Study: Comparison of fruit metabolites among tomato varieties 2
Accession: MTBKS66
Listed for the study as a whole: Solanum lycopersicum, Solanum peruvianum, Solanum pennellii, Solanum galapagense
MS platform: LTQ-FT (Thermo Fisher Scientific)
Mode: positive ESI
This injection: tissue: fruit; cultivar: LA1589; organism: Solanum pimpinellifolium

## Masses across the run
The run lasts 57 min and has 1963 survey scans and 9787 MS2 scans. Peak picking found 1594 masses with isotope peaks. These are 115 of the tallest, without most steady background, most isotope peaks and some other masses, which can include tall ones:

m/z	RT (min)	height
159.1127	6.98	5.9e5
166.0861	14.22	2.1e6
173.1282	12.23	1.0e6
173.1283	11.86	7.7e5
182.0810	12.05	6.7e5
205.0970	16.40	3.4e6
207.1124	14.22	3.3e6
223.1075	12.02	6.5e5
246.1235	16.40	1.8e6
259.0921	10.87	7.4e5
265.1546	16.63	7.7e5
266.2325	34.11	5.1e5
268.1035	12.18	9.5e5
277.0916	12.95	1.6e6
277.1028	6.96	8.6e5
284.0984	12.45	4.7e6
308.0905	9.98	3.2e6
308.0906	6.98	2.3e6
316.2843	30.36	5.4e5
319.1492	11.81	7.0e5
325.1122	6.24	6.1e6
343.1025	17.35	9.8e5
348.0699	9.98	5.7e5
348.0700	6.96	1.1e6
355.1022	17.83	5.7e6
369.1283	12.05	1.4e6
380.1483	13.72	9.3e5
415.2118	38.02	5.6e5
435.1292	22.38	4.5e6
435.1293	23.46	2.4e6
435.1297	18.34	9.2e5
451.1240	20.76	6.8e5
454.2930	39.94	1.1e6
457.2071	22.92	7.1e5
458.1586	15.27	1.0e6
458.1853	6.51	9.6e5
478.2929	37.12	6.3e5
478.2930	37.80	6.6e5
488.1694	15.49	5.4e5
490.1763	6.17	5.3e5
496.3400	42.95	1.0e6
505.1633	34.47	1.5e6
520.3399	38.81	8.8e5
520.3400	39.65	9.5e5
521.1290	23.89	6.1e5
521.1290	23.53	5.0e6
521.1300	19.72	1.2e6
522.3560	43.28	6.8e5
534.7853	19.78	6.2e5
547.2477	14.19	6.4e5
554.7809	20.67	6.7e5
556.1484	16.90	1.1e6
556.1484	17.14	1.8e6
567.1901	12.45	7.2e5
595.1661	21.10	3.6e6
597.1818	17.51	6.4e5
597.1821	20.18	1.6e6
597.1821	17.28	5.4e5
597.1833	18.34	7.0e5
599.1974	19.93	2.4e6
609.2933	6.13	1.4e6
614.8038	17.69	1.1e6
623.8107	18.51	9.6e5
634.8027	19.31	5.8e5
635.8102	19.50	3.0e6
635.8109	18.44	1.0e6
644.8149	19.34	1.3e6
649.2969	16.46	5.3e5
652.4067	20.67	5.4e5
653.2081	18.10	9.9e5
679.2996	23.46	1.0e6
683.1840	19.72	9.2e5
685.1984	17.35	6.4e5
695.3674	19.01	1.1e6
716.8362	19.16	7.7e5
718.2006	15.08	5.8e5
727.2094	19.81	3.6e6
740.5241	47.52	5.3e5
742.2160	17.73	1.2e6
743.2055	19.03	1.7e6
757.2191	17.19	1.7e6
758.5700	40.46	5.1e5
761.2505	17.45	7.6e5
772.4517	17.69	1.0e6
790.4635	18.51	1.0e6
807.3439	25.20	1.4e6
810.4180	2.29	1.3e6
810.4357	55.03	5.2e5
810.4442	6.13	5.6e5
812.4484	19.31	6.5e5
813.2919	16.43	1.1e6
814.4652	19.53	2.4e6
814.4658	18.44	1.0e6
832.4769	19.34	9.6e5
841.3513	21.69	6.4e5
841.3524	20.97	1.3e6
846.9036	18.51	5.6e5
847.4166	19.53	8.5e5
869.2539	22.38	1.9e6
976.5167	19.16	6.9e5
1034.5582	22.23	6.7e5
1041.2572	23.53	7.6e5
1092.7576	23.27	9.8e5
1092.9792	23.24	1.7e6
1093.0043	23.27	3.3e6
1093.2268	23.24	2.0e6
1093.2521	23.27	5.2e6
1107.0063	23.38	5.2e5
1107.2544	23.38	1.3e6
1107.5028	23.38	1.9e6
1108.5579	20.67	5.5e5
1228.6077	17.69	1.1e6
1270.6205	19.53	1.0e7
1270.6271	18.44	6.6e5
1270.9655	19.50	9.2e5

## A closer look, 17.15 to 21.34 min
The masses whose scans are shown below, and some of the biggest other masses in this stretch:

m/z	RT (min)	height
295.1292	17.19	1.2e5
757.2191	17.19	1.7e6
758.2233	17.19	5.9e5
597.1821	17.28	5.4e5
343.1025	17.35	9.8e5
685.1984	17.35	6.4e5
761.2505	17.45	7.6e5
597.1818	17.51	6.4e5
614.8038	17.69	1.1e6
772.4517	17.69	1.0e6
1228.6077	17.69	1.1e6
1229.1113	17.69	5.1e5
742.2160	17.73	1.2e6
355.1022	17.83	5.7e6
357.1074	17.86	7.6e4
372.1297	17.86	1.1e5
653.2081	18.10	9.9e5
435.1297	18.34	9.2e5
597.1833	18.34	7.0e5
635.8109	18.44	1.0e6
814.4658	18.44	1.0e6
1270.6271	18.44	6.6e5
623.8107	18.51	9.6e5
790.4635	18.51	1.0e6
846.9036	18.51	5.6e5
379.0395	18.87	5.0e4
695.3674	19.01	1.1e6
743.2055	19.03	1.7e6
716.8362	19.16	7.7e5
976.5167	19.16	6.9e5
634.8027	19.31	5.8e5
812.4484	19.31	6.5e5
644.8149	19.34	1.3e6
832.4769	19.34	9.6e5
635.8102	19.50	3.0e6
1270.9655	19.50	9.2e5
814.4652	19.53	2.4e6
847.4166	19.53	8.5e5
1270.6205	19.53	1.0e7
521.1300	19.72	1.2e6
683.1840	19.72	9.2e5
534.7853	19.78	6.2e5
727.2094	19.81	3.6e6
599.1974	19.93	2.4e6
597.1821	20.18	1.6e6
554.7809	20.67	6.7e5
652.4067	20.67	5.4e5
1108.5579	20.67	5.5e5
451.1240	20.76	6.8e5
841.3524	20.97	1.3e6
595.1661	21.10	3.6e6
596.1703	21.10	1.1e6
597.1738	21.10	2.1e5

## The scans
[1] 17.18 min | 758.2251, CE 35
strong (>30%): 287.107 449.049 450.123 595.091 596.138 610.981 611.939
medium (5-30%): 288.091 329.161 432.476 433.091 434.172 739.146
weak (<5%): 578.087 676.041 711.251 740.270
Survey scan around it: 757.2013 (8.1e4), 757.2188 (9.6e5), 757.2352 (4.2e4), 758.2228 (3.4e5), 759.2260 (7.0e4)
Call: Best ion formula, uncertain: C33H41O20+. The selected precursor is its M+1 isotope peak. Estimated probability 0.81.

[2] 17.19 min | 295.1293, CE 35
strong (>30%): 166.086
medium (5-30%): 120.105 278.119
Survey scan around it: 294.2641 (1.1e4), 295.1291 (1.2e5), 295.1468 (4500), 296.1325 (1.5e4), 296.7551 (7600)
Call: Best ion formula, uncertain: C14H19N2O5+. Estimated probability 0.58.
Chance of each structure for C14H18N2O5 [M+H]+:
  Glutamylphenylalanine, NC(CCC(=O)NC(Cc1ccccc1)C(=O)O)C(=O)O, p=0.26
  other, p=0.74
Peaks:
  166.086: C9H12NO2+ (loss of C5H7NO3)

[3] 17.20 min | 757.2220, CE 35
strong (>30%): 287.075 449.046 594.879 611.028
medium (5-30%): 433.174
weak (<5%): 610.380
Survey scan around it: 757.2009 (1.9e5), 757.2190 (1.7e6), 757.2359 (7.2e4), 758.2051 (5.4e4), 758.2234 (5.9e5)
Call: Ion formula C33H41O20+; adduct and structure open. A better scan would help confirm this. Much of the strong signal is not assigned to this ion.

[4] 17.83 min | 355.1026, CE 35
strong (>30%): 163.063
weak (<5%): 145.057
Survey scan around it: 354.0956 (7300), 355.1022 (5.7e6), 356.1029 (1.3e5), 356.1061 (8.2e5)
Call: Ion formula C16H19O9+; adduct and structure open. A better scan would help confirm this. Much of the strong signal is not assigned to this ion.

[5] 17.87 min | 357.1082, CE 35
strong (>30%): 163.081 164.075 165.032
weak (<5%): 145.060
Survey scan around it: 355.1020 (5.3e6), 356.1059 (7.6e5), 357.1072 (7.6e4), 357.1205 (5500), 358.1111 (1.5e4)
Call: Best ion formula, uncertain: C16H19O9+. The selected precursor is its M+2 isotope peak.

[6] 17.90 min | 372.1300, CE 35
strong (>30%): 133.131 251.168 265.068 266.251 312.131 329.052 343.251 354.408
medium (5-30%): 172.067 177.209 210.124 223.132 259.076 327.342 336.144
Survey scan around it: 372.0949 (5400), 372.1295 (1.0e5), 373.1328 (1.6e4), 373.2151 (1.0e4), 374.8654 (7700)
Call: Ion formula C16H22NO9+; adduct and structure open. This ion alone may not settle the call. Much of the strong signal is not assigned to this ion.

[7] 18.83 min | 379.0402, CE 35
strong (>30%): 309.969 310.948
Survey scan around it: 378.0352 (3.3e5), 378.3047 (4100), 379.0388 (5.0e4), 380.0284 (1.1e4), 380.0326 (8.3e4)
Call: Reads as inorganic or metal-containing ion. A better scan would help confirm this. Estimated probability 0.78.

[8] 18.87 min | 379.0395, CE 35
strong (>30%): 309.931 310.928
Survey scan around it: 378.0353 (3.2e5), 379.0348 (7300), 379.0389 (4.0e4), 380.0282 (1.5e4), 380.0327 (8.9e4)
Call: Reads as inorganic or metal-containing ion. A better scan would help confirm this. Estimated probability 0.78.

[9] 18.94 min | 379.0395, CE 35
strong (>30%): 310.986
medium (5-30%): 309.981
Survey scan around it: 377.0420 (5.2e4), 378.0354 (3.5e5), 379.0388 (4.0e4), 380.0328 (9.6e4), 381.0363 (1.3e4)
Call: Reads as inorganic or metal-containing ion. A better scan would help confirm this. Estimated probability 0.78.

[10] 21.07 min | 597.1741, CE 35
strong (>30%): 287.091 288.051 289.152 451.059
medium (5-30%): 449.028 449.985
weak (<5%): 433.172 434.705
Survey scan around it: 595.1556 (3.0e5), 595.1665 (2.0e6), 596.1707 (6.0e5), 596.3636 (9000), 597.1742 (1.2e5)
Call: Best ion formula, uncertain: C27H31O15+. The selected precursor is its M+2 isotope peak.

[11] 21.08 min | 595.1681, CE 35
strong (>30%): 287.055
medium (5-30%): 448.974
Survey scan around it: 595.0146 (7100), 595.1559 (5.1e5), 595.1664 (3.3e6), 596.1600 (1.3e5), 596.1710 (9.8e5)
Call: Best ion formula, uncertain: C27H31O15+. Estimated probability 0.89.
Chance of each structure for C27H31O15 [M]+:
  Cyanidin-3-O-rutinoside, CC1OC(OCC2OC(Oc3cc4c(O)cc(O)cc4[o+]c3-c3ccc(O)c(O)c3)C(O)C(O)C2O)C(O)C(O)C1O, p=0.32
  other, p=0.68
Peaks:
  287.055: C15H11O6+

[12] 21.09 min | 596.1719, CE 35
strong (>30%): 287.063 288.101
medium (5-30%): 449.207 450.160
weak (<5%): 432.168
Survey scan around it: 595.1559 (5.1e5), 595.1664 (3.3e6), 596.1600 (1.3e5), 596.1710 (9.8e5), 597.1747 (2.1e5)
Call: Best ion formula, uncertain: C27H31O15+. The selected precursor is its M+1 isotope peak. Estimated probability 0.88.

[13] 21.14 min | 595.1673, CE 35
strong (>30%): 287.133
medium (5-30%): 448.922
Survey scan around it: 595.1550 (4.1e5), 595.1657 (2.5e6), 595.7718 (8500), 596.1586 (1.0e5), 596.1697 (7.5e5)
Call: Ion formula C27H31O15+; adduct and structure open. A better scan would help confirm this.

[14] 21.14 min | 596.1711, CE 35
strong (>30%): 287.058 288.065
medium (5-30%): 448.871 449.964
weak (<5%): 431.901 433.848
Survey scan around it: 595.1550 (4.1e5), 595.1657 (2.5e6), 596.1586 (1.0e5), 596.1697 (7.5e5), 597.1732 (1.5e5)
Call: Best ion formula, uncertain: C27H31O15+. The selected precursor is its M+1 isotope peak. Estimated probability 0.88.

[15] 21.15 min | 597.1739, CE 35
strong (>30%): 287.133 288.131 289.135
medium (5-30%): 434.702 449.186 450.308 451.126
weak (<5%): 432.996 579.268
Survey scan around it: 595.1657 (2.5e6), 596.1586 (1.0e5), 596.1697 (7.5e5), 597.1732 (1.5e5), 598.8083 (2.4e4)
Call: Best ion formula, uncertain: C27H31O15+. The selected precursor is its M+2 isotope peak.

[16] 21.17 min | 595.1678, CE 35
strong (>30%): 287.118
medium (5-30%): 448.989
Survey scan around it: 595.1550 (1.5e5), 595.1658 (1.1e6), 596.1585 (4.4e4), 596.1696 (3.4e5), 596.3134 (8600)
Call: Ion formula C27H31O15+; adduct and structure open. A better scan would help confirm this. Much of the strong signal is not assigned to this ion.

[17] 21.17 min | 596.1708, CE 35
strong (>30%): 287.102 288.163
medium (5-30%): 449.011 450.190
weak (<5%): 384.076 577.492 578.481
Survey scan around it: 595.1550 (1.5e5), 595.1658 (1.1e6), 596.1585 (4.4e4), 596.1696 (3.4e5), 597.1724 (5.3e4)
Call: Best ion formula, uncertain: C27H31O15+. The selected precursor is its M+1 isotope peak.

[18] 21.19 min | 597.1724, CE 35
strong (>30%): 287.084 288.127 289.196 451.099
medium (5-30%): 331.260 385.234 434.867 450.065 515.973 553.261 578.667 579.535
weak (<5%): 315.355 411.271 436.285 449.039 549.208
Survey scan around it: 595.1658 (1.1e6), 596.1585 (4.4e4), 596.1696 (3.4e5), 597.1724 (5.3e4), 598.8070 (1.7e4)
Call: Best ion formula, uncertain: C27H31O15+. The selected precursor is its M+2 isotope peak. Estimated probability 0.61.

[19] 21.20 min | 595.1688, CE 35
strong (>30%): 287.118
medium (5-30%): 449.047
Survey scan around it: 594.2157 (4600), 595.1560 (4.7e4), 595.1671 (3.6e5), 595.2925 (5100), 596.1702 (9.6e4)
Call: Best ion formula, uncertain: C27H31O15+. A better scan would help confirm this. Much of the strong signal is not assigned to this ion.

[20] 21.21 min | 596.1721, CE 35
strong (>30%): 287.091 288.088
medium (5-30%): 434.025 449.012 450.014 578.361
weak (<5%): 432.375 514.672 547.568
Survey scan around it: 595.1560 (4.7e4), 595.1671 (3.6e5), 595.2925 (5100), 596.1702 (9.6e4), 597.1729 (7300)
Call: Best ion formula, uncertain: C27H31O15+. The selected precursor is its M+1 isotope peak.

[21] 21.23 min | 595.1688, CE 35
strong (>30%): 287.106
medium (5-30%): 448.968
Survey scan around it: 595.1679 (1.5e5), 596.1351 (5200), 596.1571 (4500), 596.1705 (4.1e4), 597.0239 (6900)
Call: Tentatively Cyanidin-3-O-rutinoside, CC1OC(OCC2OC(Oc3cc4c(O)cc(O)cc4[o+]c3-c3ccc(O)c(O)c3)C(O)C(O)C2O)C(O)C(O)C1O or a related isomer (C27H31O15, [M]+). A better scan would help confirm this. Estimated probability 0.52.
Peaks:
  287.106: C20H15O2+

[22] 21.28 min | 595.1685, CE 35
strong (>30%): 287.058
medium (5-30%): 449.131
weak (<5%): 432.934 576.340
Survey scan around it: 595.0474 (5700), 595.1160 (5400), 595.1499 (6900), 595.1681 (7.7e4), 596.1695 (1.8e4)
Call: Tentatively Cyanidin-3-O-rutinoside, CC1OC(OCC2OC(Oc3cc4c(O)cc(O)cc4[o+]c3-c3ccc(O)c(O)c3)C(O)C(O)C2O)C(O)C(O)C1O or a related isomer (C27H31O15, [M]+). Estimated probability 0.56.
Peaks:
  449.131: C18H25O13+ (loss of C9H6O2)
  287.058: C15H11O6+

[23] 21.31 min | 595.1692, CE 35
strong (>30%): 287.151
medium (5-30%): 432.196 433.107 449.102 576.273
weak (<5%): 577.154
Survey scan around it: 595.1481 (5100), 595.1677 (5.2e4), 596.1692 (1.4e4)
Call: Tentatively Cyanidin-3-O-rutinoside, CC1OC(OCC2OC(Oc3cc4c(O)cc(O)cc4[o+]c3-c3ccc(O)c(O)c3)C(O)C(O)C2O)C(O)C(O)C1O or a related isomer (C27H31O15, [M]+). A better scan would help confirm this. Estimated probability 0.52.
Peaks:
  287.151: C14H23O6+

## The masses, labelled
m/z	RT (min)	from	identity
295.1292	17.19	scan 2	tentatively C14H19N2O5+
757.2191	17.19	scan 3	probably C33H41O20+ (the spectrum may be mixed)
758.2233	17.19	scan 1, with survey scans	probably an isotope peak of 757.2191
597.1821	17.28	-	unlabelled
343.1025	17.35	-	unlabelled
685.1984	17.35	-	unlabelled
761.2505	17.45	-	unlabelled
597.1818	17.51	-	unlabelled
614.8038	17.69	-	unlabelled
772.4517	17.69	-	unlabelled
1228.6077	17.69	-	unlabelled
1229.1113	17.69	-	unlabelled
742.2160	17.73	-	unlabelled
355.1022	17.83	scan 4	probably C16H19O9+ (the spectrum may be mixed)
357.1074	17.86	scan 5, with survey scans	probably an isotope peak of 355.1022
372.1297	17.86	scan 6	probably C16H22NO9+ (the spectrum may be mixed)
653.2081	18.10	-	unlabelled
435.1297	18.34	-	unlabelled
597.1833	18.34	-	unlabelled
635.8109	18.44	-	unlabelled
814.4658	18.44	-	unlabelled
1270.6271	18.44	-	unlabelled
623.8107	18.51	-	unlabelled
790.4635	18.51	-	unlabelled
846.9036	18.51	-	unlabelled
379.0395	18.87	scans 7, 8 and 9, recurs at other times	probably an inorganic or metal-containing ion (perhaps background, or a peak's tail)
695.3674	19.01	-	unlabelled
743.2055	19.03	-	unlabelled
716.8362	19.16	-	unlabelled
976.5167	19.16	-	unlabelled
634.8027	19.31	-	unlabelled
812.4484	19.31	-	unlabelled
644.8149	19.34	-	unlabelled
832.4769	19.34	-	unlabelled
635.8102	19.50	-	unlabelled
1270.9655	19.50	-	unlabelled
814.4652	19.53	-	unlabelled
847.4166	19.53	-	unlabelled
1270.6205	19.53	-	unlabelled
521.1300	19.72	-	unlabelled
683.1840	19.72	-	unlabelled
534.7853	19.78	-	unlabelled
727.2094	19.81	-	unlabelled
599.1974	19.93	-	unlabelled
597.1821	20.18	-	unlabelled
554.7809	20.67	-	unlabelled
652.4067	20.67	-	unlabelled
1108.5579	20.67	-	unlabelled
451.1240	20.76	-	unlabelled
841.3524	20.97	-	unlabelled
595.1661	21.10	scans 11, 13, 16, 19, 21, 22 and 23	tentatively Cyanidin-3-O-rutinoside or an isomer, C27H31O15 [M]+
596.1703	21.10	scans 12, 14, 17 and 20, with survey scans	probably an isotope peak of 595.1661
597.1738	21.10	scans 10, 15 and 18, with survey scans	probably an isotope peak of 595.1661